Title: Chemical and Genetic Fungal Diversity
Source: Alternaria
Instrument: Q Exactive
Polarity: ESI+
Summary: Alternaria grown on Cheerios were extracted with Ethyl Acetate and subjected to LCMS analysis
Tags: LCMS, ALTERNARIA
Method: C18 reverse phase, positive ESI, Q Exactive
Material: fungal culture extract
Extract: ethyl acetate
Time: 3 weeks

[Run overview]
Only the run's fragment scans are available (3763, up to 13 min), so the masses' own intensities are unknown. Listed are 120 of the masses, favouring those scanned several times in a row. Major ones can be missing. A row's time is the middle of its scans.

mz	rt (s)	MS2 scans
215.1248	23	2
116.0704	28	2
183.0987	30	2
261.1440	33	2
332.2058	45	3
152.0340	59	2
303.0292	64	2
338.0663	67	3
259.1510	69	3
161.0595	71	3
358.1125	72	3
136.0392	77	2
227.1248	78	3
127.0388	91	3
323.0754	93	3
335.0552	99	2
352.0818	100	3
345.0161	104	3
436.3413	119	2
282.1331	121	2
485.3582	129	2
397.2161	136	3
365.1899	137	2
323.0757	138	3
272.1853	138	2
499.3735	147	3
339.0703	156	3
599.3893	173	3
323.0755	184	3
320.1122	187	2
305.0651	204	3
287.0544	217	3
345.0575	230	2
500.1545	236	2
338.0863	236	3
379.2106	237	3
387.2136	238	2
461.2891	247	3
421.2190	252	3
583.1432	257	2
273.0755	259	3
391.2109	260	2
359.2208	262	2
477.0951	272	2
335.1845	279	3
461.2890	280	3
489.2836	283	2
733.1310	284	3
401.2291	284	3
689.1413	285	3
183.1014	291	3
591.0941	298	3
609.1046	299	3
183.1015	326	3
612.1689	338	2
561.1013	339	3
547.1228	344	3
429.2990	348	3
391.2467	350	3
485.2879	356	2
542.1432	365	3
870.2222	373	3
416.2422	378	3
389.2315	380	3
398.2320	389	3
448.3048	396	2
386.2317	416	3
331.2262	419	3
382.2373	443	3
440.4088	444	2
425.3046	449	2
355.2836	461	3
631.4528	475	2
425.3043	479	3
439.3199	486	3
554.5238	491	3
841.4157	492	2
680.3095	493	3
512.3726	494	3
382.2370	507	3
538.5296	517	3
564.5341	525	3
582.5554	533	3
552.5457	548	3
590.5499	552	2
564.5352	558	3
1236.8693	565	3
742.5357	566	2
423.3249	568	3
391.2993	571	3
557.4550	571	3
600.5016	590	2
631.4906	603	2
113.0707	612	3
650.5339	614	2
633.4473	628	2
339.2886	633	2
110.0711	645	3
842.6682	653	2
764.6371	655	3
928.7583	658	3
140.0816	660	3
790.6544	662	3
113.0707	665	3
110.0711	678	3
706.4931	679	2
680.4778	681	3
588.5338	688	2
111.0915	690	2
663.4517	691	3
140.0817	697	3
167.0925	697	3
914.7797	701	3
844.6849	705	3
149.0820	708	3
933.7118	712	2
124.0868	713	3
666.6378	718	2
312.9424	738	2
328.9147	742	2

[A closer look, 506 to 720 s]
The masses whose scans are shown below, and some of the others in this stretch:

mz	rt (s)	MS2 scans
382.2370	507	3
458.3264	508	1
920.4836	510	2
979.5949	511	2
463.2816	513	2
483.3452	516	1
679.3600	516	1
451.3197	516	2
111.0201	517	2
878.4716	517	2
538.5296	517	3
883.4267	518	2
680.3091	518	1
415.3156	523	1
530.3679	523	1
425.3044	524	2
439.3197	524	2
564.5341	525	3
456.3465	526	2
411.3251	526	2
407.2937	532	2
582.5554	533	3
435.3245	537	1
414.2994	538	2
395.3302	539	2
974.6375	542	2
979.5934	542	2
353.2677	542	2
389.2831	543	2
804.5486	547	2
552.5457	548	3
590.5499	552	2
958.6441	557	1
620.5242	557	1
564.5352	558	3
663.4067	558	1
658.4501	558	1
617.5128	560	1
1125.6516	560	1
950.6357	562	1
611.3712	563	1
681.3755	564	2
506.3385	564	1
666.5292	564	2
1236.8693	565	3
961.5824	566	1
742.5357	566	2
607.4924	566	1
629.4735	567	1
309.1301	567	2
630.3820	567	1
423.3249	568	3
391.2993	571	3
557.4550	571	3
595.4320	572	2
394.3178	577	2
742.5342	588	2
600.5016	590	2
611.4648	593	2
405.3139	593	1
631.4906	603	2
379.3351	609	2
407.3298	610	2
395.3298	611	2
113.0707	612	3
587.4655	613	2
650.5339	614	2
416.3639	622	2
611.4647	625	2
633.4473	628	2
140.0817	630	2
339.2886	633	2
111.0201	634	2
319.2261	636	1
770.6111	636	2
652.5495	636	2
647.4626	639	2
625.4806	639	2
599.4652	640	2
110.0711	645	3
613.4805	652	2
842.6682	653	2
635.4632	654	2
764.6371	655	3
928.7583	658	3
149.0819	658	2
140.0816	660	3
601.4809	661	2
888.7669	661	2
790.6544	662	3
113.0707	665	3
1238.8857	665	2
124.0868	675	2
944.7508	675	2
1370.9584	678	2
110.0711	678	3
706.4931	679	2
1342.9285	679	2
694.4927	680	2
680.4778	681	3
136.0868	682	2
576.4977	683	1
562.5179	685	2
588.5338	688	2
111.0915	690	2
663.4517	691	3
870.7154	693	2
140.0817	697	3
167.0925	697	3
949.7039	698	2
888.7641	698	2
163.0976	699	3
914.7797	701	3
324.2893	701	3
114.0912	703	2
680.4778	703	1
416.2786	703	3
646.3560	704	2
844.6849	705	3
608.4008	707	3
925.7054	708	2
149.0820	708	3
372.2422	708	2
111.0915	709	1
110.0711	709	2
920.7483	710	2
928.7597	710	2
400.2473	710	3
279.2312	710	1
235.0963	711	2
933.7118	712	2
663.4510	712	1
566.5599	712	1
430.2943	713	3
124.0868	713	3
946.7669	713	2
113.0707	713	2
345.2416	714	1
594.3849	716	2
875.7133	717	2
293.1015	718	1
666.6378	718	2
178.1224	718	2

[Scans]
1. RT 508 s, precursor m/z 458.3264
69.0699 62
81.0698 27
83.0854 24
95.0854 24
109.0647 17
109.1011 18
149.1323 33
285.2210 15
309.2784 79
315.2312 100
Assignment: [M+NH4]+ of C28H40O4; best candidate, uncertain: Jiangxienone, CC(C)C(C)C=CC(C)C1CCC2C(=CC(=O)OC3(C)CCC=CC3=O)C(=O)CCC21C.
Ranked candidates for C28H40O4 [M+NH4]+: Jiangxienone, CC(C)C(C)C=CC(C)C1CCC2C(=CC(=O)OC3(C)CCC=CC3=O)C(=O)CCC21C: 59%; not listed: 41%
Peaks: 315.2312 = C21H31O2+; 309.2784 = C20H37O2+; 285.2210 = C20H29O+; 149.1323 = C11H17+; 109.1011 = C8H13+; 109.0647 = C7H9O+; 95.0854 = C7H11+; 83.0854 = C6H11+; 81.0698 = C6H9+; 69.0699 = C5H9+

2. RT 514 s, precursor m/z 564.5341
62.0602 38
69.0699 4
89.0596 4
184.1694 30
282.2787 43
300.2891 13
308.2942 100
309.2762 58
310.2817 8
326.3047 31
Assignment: Likely formula C36H69NO3 ([M+H]+, ion C36H70NO3+). Likely class: Fatty Acyls.
Ranked candidates for C36H69NO3 [M+H]+: CCCCCCCCC=CCCCCCCCC(=O)OCCNC(=O)CCCCCCCCCCCCCCC (in silico): 11%; N-hexadecanoyl-N-(2-hydroxyethyl)octadec-9-enamide, CCCCCCCCC=CCCCCCCCC(=O)N(CCO)C(=O)CCCCCCCCCCCCCCC: 8%; not listed: 81%
Peaks: 326.3047 = C20H40NO2+; 308.2942 = C20H38NO+; 300.2891 = C18H38NO2+; 282.2787 = C18H36NO+; 184.1694 = C11H22NO+; 62.0602 = C2H8NO+

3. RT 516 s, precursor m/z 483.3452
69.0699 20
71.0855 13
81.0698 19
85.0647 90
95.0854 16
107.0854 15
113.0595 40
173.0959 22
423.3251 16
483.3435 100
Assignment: Formula only (level 4): ion C31H47O4+; adduct uncertain.
Peaks: 483.3435 = C31H47O4+ (precursor); 423.3251 = C29H43O2+ (loss of C2H4O2); 173.0959 = C12H13O+; 113.0595 = C6H9O2+; 107.0854 = C8H11+; 95.0854 = C7H11+; 85.0647 = C5H9O+; 81.0698 = C6H9+; 71.0855 = C5H11+; 69.0699 = C5H9+

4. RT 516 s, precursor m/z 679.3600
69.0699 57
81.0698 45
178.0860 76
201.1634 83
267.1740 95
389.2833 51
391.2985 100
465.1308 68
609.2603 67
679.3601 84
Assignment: By mass alone: 81.0698 C6H9+, 69.0699 C5H9+.

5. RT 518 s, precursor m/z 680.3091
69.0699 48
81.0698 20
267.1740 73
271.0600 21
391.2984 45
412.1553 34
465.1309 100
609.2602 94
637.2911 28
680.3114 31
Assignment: By mass alone: 81.0698 C6H9+, 69.0699 C5H9+. Formula candidates: C30H50NO16+, score 0.11.

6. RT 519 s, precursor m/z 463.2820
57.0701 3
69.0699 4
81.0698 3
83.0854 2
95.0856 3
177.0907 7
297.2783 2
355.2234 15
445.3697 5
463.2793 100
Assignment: Comes out with scan 1, and together they fit one molecule, C28H40O4, as [M+NH4]+ there and [M+Na]+ here. That would make the ion C28H40NaO4+.
Ranked candidates for C28H40O4 [M+Na]+: Jiangxienone, CC(C)C(C)C=CC(C)C1CCC2C(=CC(=O)OC3(C)CCC=CC3=O)C(=O)CCC21C: 25%; CCCCCC=CCC1OC1C=CC(CC=CCCCC(=O)OC)OCc1ccccc1: 5%; C=CC1(C)CC(O)C2(C)C(C)CCC3(CCC(=O)C32)C(C)C1OCOCc1ccccc1: 3%; not listed: 67%
Peaks: 463.2793 = C28H40NaO4+ (precursor); 355.2234 = C21H32NaO3+; 177.0907 = C11H13O2+; 95.0856 = C7H11+; 83.0854 = C6H11+; 81.0698 = C6H9+; 69.0699 = C5H9+; 57.0701 = C4H9+

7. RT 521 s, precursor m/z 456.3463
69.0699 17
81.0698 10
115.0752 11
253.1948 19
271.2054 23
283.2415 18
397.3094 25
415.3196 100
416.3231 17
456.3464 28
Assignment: Ion formula probably C29H46NO3+.
Peaks: 456.3464 = C29H46NO3+ (precursor); 415.3196 = C27H43O3+ (loss of C2H3N); 397.3094 = C27H41O2+ (loss of C2H5NO); 283.2415 = C21H31+; 271.2054 = C19H27O+; 253.1948 = C19H25+; 115.0752 = C6H11O2+; 81.0698 = C6H9+; 69.0699 = C5H9+

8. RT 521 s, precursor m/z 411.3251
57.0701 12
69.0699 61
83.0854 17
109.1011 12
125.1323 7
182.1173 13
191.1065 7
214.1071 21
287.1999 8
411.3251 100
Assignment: Likely formula C28H42O2 ([M+H]+, ion C28H43O2+). A better scan would help confirm this.
Ranked candidates: CC(C)C(C)C=CC(C)C1CCC2C3=C(CCC21C)C1(C)CCC(O)CC1=CC3=O as [M+H]+: 29%; Ergosterol peroxide, CC(C)C(C)C=CC(C)C1CCC2C1(C)CCC1C23C=CC2(CC(O)CCC12C)OO3 as [M+H-H2O]+: 4%; not listed: 67%
Peaks: 411.3251 = C28H43O2+ (precursor); 287.1999 = C19H27O2+; 191.1065 = C12H15O2+; 125.1323 = C9H17+; 109.1011 = C8H13+; 83.0854 = C6H11+; 69.0699 = C5H9+; 57.0701 = C4H9+

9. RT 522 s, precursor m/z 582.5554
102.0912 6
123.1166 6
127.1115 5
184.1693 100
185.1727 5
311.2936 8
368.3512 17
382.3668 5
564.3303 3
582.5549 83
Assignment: Ion formula probably C35H72N3O3+. A better scan would help confirm this.
Peaks: 582.5549 = C35H72N3O3+ (precursor); 382.3668 = C24H48NO2+; 368.3512 = C23H46NO2+; 311.2936 = C20H39O2+; 184.1693 = C11H22NO+; 127.1115 = C8H15O+; 123.1166 = C9H15+; 102.0912 = C5H12NO+

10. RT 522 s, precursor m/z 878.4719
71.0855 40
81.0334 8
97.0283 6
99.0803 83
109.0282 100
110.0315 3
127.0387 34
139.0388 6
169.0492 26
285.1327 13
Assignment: Likely formula C42H68O18 ([M+NH4]+, ion C42H72NO18+).
Peaks: 285.1327 = C14H21O6+; 169.0492 = C8H9O4+; 139.0388 = C7H7O3+; 127.0387 = C6H7O3+; 109.0282 = C6H5O2+; 99.0803 = C6H11O+; 97.0283 = C5H5O2+; 81.0334 = C5H5O+; 71.0855 = C5H11+

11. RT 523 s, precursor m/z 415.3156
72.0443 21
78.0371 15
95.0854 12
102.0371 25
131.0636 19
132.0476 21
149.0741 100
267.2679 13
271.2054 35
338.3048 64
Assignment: By mass alone: 95.0854 C7H11+, 72.0443 C3H6NO+.

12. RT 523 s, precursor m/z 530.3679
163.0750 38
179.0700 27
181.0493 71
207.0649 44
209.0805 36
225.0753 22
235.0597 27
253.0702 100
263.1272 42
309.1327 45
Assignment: Likely formula C28H48O8 ([M+NH4]+, ion C28H52NO8+).
Peaks: 263.1272 = C15H19O4+; 253.0702 = C12H13O6+; 235.0597 = C12H11O5+; 225.0753 = C11H13O5+; 209.0805 = C11H13O4+; 207.0649 = C11H11O4+; 181.0493 = C9H9O4+; 179.0700 = C10H11O3+; 163.0750 = C10H11O2+

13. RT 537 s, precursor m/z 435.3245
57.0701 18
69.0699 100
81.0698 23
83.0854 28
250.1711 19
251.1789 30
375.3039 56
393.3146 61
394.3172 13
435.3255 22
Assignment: Likely formula C30H46O4 ([M+H-2H2O]+, ion C30H43O2+). Likely class: Steroids and steroid derivatives.
Peaks: 435.3255 = C30H43O2+ (precursor); 393.3146 = C28H41O+ (loss of C2H2O); 375.3039 = C28H39+ (loss of C2H4O2); 251.1789 = C19H23+; 250.1711 = C19H22+•; 83.0854 = C6H11+; 81.0698 = C6H9+; 69.0699 = C5H9+; 57.0701 = C4H9+

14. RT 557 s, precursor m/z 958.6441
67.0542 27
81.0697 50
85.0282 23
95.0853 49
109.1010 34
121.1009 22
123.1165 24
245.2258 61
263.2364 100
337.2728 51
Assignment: By mass alone: 123.1165 C9H15+, 121.1009 C9H13+, 109.1010 C8H13+, 95.0853 C7H11+, 85.0282 C4H5O2+, 81.0697 C6H9+, 67.0542 C5H7+.

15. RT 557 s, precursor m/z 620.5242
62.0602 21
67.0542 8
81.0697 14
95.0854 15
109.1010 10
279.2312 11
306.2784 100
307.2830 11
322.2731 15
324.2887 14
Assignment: Likely formula C38H69NO5 ([M+H]+, ion C38H70NO5+).
Peaks: 324.2887 = C20H38NO2+; 322.2731 = C20H36NO2+; 306.2784 = C20H36NO+; 279.2312 = C18H31O2+; 109.1010 = C8H13+; 95.0854 = C7H11+; 81.0697 = C6H9+; 67.0542 = C5H7+; 62.0602 = C2H8NO+

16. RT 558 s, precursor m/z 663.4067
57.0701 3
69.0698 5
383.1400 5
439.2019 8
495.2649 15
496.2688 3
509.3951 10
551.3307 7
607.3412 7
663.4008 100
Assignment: By mass alone: 69.0698 C5H9+, 57.0701 C4H9+.

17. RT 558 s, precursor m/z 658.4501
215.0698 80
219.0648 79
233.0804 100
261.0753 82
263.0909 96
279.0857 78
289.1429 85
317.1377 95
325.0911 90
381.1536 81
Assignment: Ion formula probably C35H64NO10+.
Peaks: 325.0911 = C15H17O8+; 317.1377 = C18H21O5+; 289.1429 = C17H21O4+; 279.0857 = C14H15O6+; 263.0909 = C14H15O5+; 261.0753 = C14H13O5+; 233.0804 = C13H13O4+; 219.0648 = C12H11O4+; 215.0698 = C13H11O3+

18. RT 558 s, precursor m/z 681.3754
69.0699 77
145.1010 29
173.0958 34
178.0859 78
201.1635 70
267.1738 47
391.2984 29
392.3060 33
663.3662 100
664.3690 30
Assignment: Mass differences fit H2O to 663.3662. By mass alone: 145.1010 C11H13+, 69.0699 C5H9+.

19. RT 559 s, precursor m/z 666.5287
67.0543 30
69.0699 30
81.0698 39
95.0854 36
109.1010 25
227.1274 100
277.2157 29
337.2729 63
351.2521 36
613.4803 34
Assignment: Ion formula probably C39H72NO7+. Another ion of the same compound would help confirm this.
Peaks: 613.4803 = C39H65O5+ (loss of 2 H2O + NH3); 351.2521 = C21H35O4+; 337.2729 = C21H37O3+; 277.2157 = C18H29O2+; 227.1274 = C12H19O4+; 109.1010 = C8H13+; 95.0854 = C7H11+; 81.0698 = C6H9+; 69.0699 = C5H9+; 67.0543 = C5H7+

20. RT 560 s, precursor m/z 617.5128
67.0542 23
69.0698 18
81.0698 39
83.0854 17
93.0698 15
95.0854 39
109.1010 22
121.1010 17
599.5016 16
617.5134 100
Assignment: Ion formula probably C39H69O5+.
Peaks: 617.5134 = C39H69O5+ (precursor); 599.5016 = C39H67O4+ (loss of H2O); 121.1010 = C9H13+; 109.1010 = C8H13+; 95.0854 = C7H11+; 93.0698 = C7H9+; 83.0854 = C6H11+; 81.0698 = C6H9+; 69.0698 = C5H9+; 67.0542 = C5H7+

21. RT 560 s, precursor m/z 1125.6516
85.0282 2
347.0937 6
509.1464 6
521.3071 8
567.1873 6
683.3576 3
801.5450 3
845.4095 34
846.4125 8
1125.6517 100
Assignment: By mass alone: 85.0282 C4H5O2+.

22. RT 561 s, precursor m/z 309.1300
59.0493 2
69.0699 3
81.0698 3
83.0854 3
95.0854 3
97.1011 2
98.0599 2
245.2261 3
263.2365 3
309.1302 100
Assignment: Likely formula C14H22O6 ([M+Na]+, ion C14H22NaO6+).
Peaks: 309.1302 = C14H22NaO6+ (precursor); 97.1011 = C7H13+; 95.0854 = C7H11+; 83.0854 = C6H11+; 81.0698 = C6H9+; 69.0699 = C5H9+; 59.0493 = C3H7O+

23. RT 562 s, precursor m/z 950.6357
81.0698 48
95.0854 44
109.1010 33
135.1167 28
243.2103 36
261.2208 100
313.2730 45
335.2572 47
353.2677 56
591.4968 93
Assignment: By mass alone: 135.1167 C10H15+, 109.1010 C8H13+, 95.0854 C7H11+, 81.0698 C6H9+.

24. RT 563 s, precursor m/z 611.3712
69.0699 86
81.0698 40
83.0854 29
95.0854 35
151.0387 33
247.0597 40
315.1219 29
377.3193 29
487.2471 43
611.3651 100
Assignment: By mass alone: 95.0854 C7H11+, 83.0854 C6H11+, 81.0698 C6H9+, 69.0699 C5H9+. Formula candidates: C40H51O5+, score 0.50.

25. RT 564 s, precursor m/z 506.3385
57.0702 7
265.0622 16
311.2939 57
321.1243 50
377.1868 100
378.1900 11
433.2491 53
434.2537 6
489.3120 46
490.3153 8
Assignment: Ion formula probably C29H49NO4P+.
Peaks: 489.3120 = C29H46O4P+ (loss of NH3); 433.2491 = C25H38O4P+ (loss of C4H11N); 377.1868 = C21H30O4P+; 321.1243 = C17H22O4P+; 265.0622 = C13H14O4P+; 57.0702 = C4H9+

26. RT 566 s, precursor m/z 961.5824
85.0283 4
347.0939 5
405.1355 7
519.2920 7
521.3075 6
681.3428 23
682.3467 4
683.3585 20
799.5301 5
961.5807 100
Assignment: Ion formula probably C48H85N2O17+. Another ion of the same compound would help confirm this.
Peaks: 961.5807 = C48H85N2O17+ (precursor); 799.5301 = C42H75N2O12+; 683.3585 = C30H55N2O15+; 681.3428 = C30H53N2O15+; 519.2920 = C24H43N2O10+; 85.0283 = C4H5O2+

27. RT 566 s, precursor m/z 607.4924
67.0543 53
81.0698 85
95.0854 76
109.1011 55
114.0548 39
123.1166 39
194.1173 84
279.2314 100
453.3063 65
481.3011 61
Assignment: Ion formula probably C37H67O6+.
Peaks: 279.2314 = C18H31O2+; 123.1166 = C9H15+; 109.1011 = C8H13+; 95.0854 = C7H11+; 81.0698 = C6H9+; 67.0543 = C5H7+

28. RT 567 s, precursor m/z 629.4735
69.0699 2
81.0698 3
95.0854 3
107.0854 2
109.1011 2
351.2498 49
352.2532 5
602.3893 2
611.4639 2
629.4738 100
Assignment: Ion formula probably C37H66NaO6+.
Peaks: 629.4738 = C37H66NaO6+ (precursor); 611.4639 = C37H64NaO5+ (loss of H2O); 351.2498 = C19H36NaO4+; 109.1011 = C8H13+; 95.0854 = C7H11+; 81.0698 = C6H9+

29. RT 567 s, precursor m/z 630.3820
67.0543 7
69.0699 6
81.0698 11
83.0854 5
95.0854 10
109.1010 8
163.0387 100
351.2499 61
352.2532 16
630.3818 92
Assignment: Ion formula probably C31H53N5NaO7+.
Peaks: 630.3818 = C31H53N5NaO7+ (precursor); 351.2499 = C19H36NaO4+; 163.0387 = C9H7O3+; 109.1010 = C8H13+; 95.0854 = C7H11+; 83.0854 = C6H11+; 81.0698 = C6H9+; 69.0699 = C5H9+; 67.0543 = C5H7+

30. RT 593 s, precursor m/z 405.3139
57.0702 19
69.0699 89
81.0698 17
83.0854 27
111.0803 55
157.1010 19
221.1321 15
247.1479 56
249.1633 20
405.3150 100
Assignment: Composition C29H41O+; not identified further. Another ion of the same compound would help confirm this.
Peaks: 405.3150 = C29H41O+ (precursor); 249.1633 = C19H21+; 247.1479 = C19H19+; 221.1321 = C17H17+; 157.1010 = C12H13+; 111.0803 = C7H11O+; 83.0854 = C6H11+; 81.0698 = C6H9+; 69.0699 = C5H9+; 57.0702 = C4H9+

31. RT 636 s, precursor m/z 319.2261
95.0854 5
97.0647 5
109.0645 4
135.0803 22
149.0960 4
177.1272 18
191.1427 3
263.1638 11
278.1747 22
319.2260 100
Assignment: Likely formula C20H30O3 ([M+H]+, ion C20H31O3+).
Peaks: 319.2260 = C20H31O3+ (precursor); 263.1638 = C16H23O3+ (loss of C4H8); 191.1427 = C13H19O+; 177.1272 = C12H17O+; 149.0960 = C10H13O+; 135.0803 = C9H11O+; 109.0645 = C7H9O+; 97.0647 = C6H9O+; 95.0854 = C7H11+

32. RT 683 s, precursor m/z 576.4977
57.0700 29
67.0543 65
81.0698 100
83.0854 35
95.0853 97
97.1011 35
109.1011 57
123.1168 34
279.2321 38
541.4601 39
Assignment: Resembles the [M+NH4]+ spectrum of DG 36:4 (m/z 634.5405); the precursor differs by -C3H6O. (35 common, 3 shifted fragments) Formula C36H62O4, [M+NH4]+. Treat the relationship as a lead only.
Peaks: 541.4601 = C36H61O3+ (loss of H2O + NH3); 279.2321 = C18H31O2+; 123.1168 = C9H15+; 109.1011 = C8H13+; 97.1011 = C7H13+; 95.0853 = C7H11+; 83.0854 = C6H11+; 81.0698 = C6H9+; 67.0543 = C5H7+; 57.0700 = C4H9+

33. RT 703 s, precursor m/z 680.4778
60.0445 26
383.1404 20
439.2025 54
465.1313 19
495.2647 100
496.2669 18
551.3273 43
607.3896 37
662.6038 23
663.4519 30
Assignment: Composition C42H67NO4P+; not identified further. Likely class: Organic phosphoric acids and derivatives.
Peaks: 663.4519 = C42H64O4P+ (loss of NH3); 607.3896 = C38H56O4P+ (loss of C4H11N); 551.3273 = C34H48O4P+; 495.2647 = C30H40O4P+; 439.2025 = C26H32O4P+; 383.1404 = C22H24O4P+

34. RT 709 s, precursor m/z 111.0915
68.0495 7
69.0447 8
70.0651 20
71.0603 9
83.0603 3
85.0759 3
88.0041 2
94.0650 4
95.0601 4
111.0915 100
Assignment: Composition C6H11N2+; not identified further.
Peaks: 111.0915 = C6H11N2+ (precursor); 95.0601 = C5H7N2+ (loss of CH4); 94.0650 = C6H8N+ (loss of NH3); 85.0759 = C4H9N2+ (loss of C2H2); 83.0603 = C4H7N2+ (loss of C2H4); 71.0603 = C3H7N2+ (loss of C3H4); 70.0651 = C4H8N+ (loss of C2H3N); 69.0447 = C3H5N2+ (loss of C3H6); 68.0495 = C4H6N+ (loss of C2H5N)

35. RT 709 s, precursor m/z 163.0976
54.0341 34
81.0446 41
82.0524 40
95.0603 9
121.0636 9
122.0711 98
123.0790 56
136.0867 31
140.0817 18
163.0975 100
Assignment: Composition C8H11N4+; not identified further.
Peaks: 163.0975 = C8H11N4+ (precursor); 136.0867 = C7H10N3+ (loss of HCN); 123.0790 = C6H9N3+•; 122.0711 = C6H8N3+ (loss of C2H3N); 95.0603 = C5H7N2+ (loss of C3H4N2); 81.0446 = C4H5N2+ (loss of C4H6N2); 54.0341 = C3H4N+

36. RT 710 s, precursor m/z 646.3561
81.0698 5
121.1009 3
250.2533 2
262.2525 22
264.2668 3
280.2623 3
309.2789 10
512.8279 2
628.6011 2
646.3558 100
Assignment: Likely formula C31H53N5O7 ([M+K]+, ion C31H53KN5O7+). Likely class: Peptidomimetics. Another ion of the same compound would help confirm this.
Peaks: 646.3558 = C31H53KN5O7+ (precursor); 309.2789 = C20H37O2+; 280.2623 = C18H34NO+; 262.2525 = C18H32N+; 250.2533 = C17H32N+; 121.1009 = C9H13+; 81.0698 = C6H9+

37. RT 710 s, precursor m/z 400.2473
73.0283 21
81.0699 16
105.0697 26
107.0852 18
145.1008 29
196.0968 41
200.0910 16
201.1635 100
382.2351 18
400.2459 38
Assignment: Formula C24H33NO4, ion [M+H]+. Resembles Altersetin (OC1=NC(C(C)O)C(=O)C1=C(O)C1(C)C(C=CC=CC)C=CC2CC(C)CCC21) but not peak for peak; possibly an isomer. Alternative with the same formula: CC=CC=CC1C=CC2CC(C)CCC2C1(C)C(=O)c1c(O)[nH]c(C(C)O)c1O. Class: Pyrrolines.
Peaks: 400.2459 = C24H34NO4+ (precursor); 201.1635 = C15H21+; 196.0968 = C10H14NO3+; 145.1008 = C11H13+; 107.0852 = C8H11+; 105.0697 = C8H9+; 81.0699 = C6H9+

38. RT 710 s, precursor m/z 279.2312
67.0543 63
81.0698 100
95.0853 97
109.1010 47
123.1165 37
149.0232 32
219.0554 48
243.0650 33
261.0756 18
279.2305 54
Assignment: Composition C18H31O2+; not identified further. Possibly formed in the source.
Peaks: 279.2305 = C18H31O2+ (precursor); 123.1165 = C9H15+; 109.1010 = C8H13+; 95.0853 = C7H11+; 81.0698 = C6H9+; 67.0543 = C5H7+

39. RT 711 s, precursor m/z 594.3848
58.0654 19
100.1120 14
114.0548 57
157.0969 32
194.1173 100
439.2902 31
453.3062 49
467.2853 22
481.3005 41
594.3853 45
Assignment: Likely formula C30H51N5O7 ([M+H]+, ion C30H52N5O7+). Likely class: Peptidomimetics.
Ranked candidates for C30H51N5O7 [M+H]+: Destruxin B, CCC(C)C1N=C(O)C2CCCN2C(=O)C(CC(C)C)OC(=O)CCN=C(O)C(C)N(C)C(=O)C(C(C)C)N(C)C1=O: 10%; Bursaphelocide-B, CCC(C)C1N=C(O)C2CCCN2C(=O)C(C(C)CC)OC(=O)CCN=C(O)C(C)N(C)C(=O)C(C(C)C)N(C)C1=O: 5%; not listed: 85%
Peaks: 594.3853 = C30H52N5O7+ (precursor); 481.3005 = C24H41N4O6+; 467.2853 = C23H39N4O6+; 453.3062 = C23H41N4O5+; 439.2902 = C22H39N4O5+; 194.1173 = C11H16NO2+; 157.0969 = C7H13N2O2+; 114.0548 = C5H8NO2+; 100.1120 = C6H14N+; 58.0654 = C3H8N+

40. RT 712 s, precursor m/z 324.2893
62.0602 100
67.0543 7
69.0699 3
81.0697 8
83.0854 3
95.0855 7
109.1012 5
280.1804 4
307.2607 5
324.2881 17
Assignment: [M+H]+ of NAE 18:2, C20H37NO2.
Peaks: 324.2881 = C20H38NO2+ (precursor); 109.1012 = C8H13+; 95.0855 = C7H11+; 81.0697 = C6H9+; 67.0543 = C5H7+; 62.0602 = C2H8NO+

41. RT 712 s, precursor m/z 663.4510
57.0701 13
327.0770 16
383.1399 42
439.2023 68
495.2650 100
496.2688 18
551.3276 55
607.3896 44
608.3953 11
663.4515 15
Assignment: Level 2: Tris(2,4-di-tert-butylphenyl)phosphate | C42H63O4P | [M+H]+ | c1(C(C)(C)C)cc(C(C)(C)C)ccc1OP(=O)(Oc1ccc(C(C)(C)C)cc1C(C)(C)C)Oc1ccc(C(C)(C)C)cc1C(C)(C)C.
Peaks: 663.4515 = C42H64O4P+ (precursor); 607.3896 = C38H56O4P+ (loss of C4H8); 551.3276 = C34H48O4P+; 495.2650 = C30H40O4P+; 439.2023 = C26H32O4P+; 383.1399 = C22H24O4P+; 327.0770 = C18H16O4P+

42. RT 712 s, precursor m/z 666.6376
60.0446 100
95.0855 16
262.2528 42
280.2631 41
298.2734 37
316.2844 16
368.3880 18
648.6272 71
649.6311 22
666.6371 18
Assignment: Composition C42H84NO4+; not identified further.
Peaks: 666.6371 = C42H84NO4+ (precursor); 648.6272 = C42H82NO3+ (loss of H2O); 368.3880 = C24H50NO+; 316.2844 = C18H38NO3+; 298.2734 = C18H36NO2+; 280.2631 = C18H34NO+; 262.2528 = C18H32N+; 95.0855 = C7H11+; 60.0446 = C2H6NO+

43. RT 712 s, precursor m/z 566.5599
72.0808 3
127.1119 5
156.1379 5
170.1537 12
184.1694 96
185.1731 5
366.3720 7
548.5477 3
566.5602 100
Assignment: Likely formula C35H71N3O2 ([M+H]+, ion C35H72N3O2+).
Ranked candidates for C35H71N3O2 [M+H]+: CCCCCCCCCCCCCCCCCCCC(=O)NCCCCNCCCNC(=O)CCCCCCC (in silico): 14%; not listed: 86%
Peaks: 566.5602 = C35H72N3O2+ (precursor); 366.3720 = C24H48NO+; 184.1694 = C11H22NO+; 170.1537 = C10H20NO+; 156.1379 = C9H18NO+; 127.1119 = C8H15O+

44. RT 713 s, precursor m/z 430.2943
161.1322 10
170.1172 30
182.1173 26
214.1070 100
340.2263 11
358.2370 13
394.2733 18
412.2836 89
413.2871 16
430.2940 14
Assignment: C26H39NO4, [M+H]+, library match (level 2). SMILES c1(O)c(C(=O)C2C3C(C)CC(C)CC3C=CC2C2(C)OC2C)c(O)c(C(C)CC)n1C.
Peaks: 430.2940 = C26H40NO4+ (precursor); 412.2836 = C26H38NO3+ (loss of H2O); 394.2733 = C26H36NO2+ (loss of 2 H2O); 358.2370 = C22H32NO3+ from *C1C=CC2CC(C)CC(C)C2C1C(=O)c1c(O)c(C(C)CC)n(C)c1O; 340.2263 = C22H30NO2+ (loss of C4H10O2); 214.1070 = C10H16NO4+; 182.1173 = C10H16NO2+; 170.1172 = C9H16NO2+ from *c1c(O)c(C(C)CC)n(C)c1O; 161.1322 = C12H17+

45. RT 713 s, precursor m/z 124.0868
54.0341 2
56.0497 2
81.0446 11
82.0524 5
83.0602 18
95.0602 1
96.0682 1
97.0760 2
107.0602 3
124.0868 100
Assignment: Composition C6H10N3+; not identified further.
Peaks: 124.0868 = C6H10N3+ (precursor); 107.0602 = C6H7N2+ (loss of NH3); 97.0760 = C5H9N2+ (loss of HCN); 95.0602 = C5H7N2+ (loss of CH3N); 83.0602 = C4H7N2+ (loss of C2H3N); 81.0446 = C4H5N2+ (loss of C2H5N); 56.0497 = C3H6N+ (loss of C3H4N2); 54.0341 = C3H4N+ (loss of C3H6N2)

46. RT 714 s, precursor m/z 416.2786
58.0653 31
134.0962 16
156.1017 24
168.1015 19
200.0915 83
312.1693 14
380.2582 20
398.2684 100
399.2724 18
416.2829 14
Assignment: Likely formula C25H37NO4 ([M+H]+, ion C25H38NO4+).
Ranked candidates for C25H37NO4 [M+H]+: CC1CC(C)C2C(C=CC(C3(C)OC3C)C2C(=O)C2=C(O)C(C(C)C)N(C)C2=O)C1: 30%; not listed: 70%
Peaks: 416.2829 = C25H38NO4+ (precursor); 398.2684 = C25H36NO3+ (loss of H2O); 380.2582 = C25H34NO2+ (loss of 2 H2O); 200.0915 = C9H14NO4+; 168.1015 = C9H14NO2+; 156.1017 = C8H14NO2+; 134.0962 = C9H12N+; 58.0653 = C3H8N+

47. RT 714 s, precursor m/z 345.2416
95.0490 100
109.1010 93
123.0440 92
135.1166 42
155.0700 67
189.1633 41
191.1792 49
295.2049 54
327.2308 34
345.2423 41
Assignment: Composition C22H33O3+; not identified further. Likely class: Prenol lipids.
Peaks: 345.2423 = C22H33O3+ (precursor); 327.2308 = C22H31O2+ (loss of H2O); 295.2049 = C21H27O+; 191.1792 = C14H23+; 189.1633 = C14H21+; 155.0700 = C8H11O3+; 135.1166 = C10H15+; 123.0440 = C7H7O2+; 109.1010 = C8H13+; 95.0490 = C6H7O+

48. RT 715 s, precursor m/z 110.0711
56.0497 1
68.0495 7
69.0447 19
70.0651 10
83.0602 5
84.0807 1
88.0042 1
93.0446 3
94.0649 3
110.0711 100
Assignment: Composition C5H8N3+; not identified further.
Peaks: 110.0711 = C5H8N3+ (precursor); 93.0446 = C5H5N2+ (loss of NH3); 83.0602 = C4H7N2+ (loss of HCN); 70.0651 = C4H8N+ (loss of CN2); 69.0447 = C3H5N2+ (loss of C2H3N); 68.0495 = C4H6N+ (loss of CH2N2); 56.0497 = C3H6N+ (loss of C2H2N2)

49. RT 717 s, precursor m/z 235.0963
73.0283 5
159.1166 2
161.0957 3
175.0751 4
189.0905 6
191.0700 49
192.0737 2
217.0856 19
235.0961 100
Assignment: Composition C13H15O4+; not identified further.
Peaks: 235.0961 = C13H15O4+ (precursor); 217.0856 = C13H13O3+ (loss of H2O); 191.0700 = C11H11O3+ (loss of C2H4O); 189.0905 = C12H13O2+ (loss of CH2O2); 175.0751 = C11H11O2+ (loss of C2H4O2); 161.0957 = C11H13O+ (loss of C2H2O3); 73.0283 = C3H5O2+

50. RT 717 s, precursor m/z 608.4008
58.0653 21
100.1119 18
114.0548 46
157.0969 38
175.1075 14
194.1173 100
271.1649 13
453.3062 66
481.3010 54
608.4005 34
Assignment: Likely formula C31H53N5O7 ([M+H]+, ion C31H54N5O7+).
Ranked candidates for C31H53N5O7 [M+H]+: CCC(C)C1NC(=O)C2CCCN2C(=O)C(C(C)CC)OC(=O)CCNC(=O)C(C)N(C)C(=O)C(C(C)CC)N(C)C1=O: 7%; CCC(C)C1N=C(O)C2CCCN2C(=O)C(CC(C)C)OC(=O)CCN=C(O)C(C)N(C)C(=O)C(C(C)CC)N(C)C1=O: 6%; not listed: 87%
Peaks: 608.4005 = C31H54N5O7+ (precursor); 481.3010 = C24H41N4O6+; 453.3062 = C23H41N4O5+; 271.1649 = C13H23N2O4+; 194.1173 = C11H16NO2+; 175.1075 = C7H15N2O3+; 157.0969 = C7H13N2O2+; 114.0548 = C5H8NO2+; 100.1119 = C6H14N+; 58.0653 = C3H8N+

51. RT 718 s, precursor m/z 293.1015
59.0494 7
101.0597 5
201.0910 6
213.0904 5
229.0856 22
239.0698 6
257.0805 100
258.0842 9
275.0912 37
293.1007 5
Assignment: [M+H]+ of C15H16O6. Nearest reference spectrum Altenuene, COc1cc(O)c2c(c1)C1=CC(O)C(O)CC1(C)OC2=O; the fit is partial, so an isomer is as likely. Belongs to Organoheterocyclic compounds / Benzopyrans.
Peaks: 293.1007 = C15H17O6+ (precursor); 275.0912 = C15H15O5+ (loss of H2O); 257.0805 = C15H13O4+ (loss of 2 H2O); 239.0698 = C15H11O3+ (loss of 3 H2O); 229.0856 = C14H13O3+ (loss of CH2O2 + H2O); 213.0904 = C14H13O2+ (loss of CH4O4)

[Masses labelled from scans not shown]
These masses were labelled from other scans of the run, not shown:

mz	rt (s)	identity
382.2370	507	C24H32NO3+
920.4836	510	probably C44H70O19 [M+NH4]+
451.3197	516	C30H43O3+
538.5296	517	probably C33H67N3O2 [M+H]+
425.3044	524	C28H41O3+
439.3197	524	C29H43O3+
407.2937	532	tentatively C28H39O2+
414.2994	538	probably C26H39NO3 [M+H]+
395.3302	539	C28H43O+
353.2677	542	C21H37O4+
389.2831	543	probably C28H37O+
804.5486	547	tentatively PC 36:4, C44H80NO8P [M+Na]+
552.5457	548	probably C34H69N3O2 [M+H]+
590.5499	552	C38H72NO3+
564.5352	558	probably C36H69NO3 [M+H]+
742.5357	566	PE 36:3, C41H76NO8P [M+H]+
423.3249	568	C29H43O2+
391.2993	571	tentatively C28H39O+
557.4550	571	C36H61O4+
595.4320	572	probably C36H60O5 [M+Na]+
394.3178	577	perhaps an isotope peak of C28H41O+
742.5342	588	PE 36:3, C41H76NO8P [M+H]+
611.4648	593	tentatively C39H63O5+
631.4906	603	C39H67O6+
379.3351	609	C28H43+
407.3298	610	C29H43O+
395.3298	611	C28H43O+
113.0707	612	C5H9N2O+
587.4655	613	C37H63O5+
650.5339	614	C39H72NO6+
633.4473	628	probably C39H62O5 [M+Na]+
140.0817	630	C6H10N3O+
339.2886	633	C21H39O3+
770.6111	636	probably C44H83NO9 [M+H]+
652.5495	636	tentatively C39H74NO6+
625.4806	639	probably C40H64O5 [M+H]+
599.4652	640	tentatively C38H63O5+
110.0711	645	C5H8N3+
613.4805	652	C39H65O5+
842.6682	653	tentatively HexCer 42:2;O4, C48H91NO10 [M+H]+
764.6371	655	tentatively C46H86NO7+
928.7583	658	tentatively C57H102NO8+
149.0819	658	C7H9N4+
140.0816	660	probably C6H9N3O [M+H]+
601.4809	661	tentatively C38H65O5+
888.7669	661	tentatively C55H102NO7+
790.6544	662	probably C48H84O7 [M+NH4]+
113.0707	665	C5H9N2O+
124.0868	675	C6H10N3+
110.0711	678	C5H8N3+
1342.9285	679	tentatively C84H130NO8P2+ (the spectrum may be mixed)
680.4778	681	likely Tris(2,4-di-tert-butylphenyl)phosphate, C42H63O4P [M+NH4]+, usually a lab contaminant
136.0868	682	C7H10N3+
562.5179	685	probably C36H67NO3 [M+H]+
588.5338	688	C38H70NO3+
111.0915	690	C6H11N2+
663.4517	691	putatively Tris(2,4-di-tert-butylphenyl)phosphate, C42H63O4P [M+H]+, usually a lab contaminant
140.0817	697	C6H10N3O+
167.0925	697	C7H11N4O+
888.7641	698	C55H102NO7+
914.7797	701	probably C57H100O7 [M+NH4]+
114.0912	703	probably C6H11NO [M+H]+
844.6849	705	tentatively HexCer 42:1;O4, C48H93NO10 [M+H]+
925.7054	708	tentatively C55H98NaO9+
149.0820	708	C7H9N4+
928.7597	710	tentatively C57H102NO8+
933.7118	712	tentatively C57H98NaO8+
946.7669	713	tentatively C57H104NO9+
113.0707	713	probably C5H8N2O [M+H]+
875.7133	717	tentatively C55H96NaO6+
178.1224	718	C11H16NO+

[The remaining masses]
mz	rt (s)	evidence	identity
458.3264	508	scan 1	tentatively Jiangxienone, C28H40O4 [M+NH4]+
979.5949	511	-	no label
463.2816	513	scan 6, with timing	probably [M+Na]+ of the molecule that gives 458.3264 (tentatively Jiangxienone)
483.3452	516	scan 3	C31H47O4+
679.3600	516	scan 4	no label
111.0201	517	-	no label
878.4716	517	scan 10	probably C42H68O18 [M+NH4]+
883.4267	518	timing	probably [M+Na]+ of the molecule that gives 878.4716 (C42H68O18)
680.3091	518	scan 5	no label
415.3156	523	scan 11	no label
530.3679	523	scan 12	probably C28H48O8 [M+NH4]+
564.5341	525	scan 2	probably C36H69NO3 [M+H]+
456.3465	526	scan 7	tentatively C29H46NO3+
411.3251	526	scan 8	probably C28H42O2 [M+H]+
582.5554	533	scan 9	tentatively C35H72N3O3+
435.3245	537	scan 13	probably C30H46O4 [M+H-2H2O]+
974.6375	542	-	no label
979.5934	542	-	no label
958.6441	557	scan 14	no label
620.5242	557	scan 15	probably C38H69NO5 [M+H]+
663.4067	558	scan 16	no label
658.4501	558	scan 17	tentatively C35H64NO10+
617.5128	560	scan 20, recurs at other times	tentatively C39H69O5+ (perhaps background, or a peak's tail)
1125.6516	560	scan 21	no label
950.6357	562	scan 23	no label
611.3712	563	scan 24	no label
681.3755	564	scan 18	no label
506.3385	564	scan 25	tentatively C29H49NO4P+
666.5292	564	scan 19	tentatively C39H72NO7+
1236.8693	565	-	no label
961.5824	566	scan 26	tentatively C48H85N2O17+
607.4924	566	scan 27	tentatively C37H67O6+
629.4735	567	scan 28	tentatively C37H66NaO6+
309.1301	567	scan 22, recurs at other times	probably C14H22O6 [M+Na]+ (perhaps background, or a peak's tail)
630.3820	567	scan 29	tentatively C31H53N5NaO7+
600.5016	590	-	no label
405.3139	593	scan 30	probably C29H41O+
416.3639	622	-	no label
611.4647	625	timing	probably [M+H]+ of the molecule that gives 633.4473 (C39H62O5)
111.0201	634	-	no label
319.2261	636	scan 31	probably C20H30O3 [M+H]+
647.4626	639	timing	probably [M+Na]+ of the molecule that gives 625.4806 (C40H64O5)
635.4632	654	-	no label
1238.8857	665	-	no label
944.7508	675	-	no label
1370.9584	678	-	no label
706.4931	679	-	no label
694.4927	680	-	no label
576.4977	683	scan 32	probably C36H62O4 [M+NH4]+
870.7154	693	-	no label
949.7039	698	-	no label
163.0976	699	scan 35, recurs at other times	C8H11N4+ (perhaps background, or a peak's tail)
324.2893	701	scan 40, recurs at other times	NAE 18:2, C20H37NO2 [M+H]+ (perhaps background, or a peak's tail)
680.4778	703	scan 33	C42H67NO4P+
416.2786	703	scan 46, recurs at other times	probably C25H37NO4 [M+H]+ (perhaps background, or a peak's tail)
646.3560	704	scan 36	probably C31H53N5O7 [M+K]+
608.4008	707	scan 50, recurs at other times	probably C31H53N5O7 [M+H]+ (perhaps background, or a peak's tail)
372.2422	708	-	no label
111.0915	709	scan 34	C6H11N2+
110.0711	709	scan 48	C5H8N3+
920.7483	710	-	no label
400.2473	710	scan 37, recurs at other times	tentatively Altersetin or an isomer, C24H33NO4 [M+H]+ (perhaps background, or a peak's tail)
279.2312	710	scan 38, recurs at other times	C18H31O2+ (perhaps background, or a peak's tail)
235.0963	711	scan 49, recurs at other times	C13H15O4+ (perhaps background, or a peak's tail)
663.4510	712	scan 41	putatively Tris(2,4-di-tert-butylphenyl)phosphate, C42H63O4P [M+H]+, usually a lab contaminant
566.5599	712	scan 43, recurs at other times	probably C35H71N3O2 [M+H]+ (perhaps background, or a peak's tail)
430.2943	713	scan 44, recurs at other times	putatively CCC(C)c1c(O)c(C(=O)C2C3C(C)CC(C)CC3C=CC2C2(C)OC2C)c(O)n1C, C26H39NO4 [M+H]+ (perhaps background, or a peak's tail)
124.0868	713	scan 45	C6H10N3+
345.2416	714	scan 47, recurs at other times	C22H33O3+ (perhaps background, or a peak's tail)
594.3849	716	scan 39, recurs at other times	probably C30H51N5O7 [M+H]+ (perhaps background, or a peak's tail)
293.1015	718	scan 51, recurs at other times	tentatively Altenuene or an isomer, C15H16O6 [M+H]+ (perhaps background, or a peak's tail)
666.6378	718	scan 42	C42H84NO4+

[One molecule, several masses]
- At 508 s, 2 masses probably come from one molecule, tentatively Jiangxienone (C28H40O4): 458.3264 [M+NH4]+ and 463.2816 [M+Na]+.
- At 517 s, 2 masses probably come from one molecule, C42H68O18: 878.4716 [M+NH4]+ and 883.4267 [M+Na]+.
- At 628 s, 2 masses probably come from one molecule, C39H62O5: 633.4473 [M+Na]+ and 611.4647 [M+H]+.
- At 639 s, 2 masses probably come from one molecule, C40H64O5: 625.4806 [M+H]+ and 647.4626 [M+Na]+.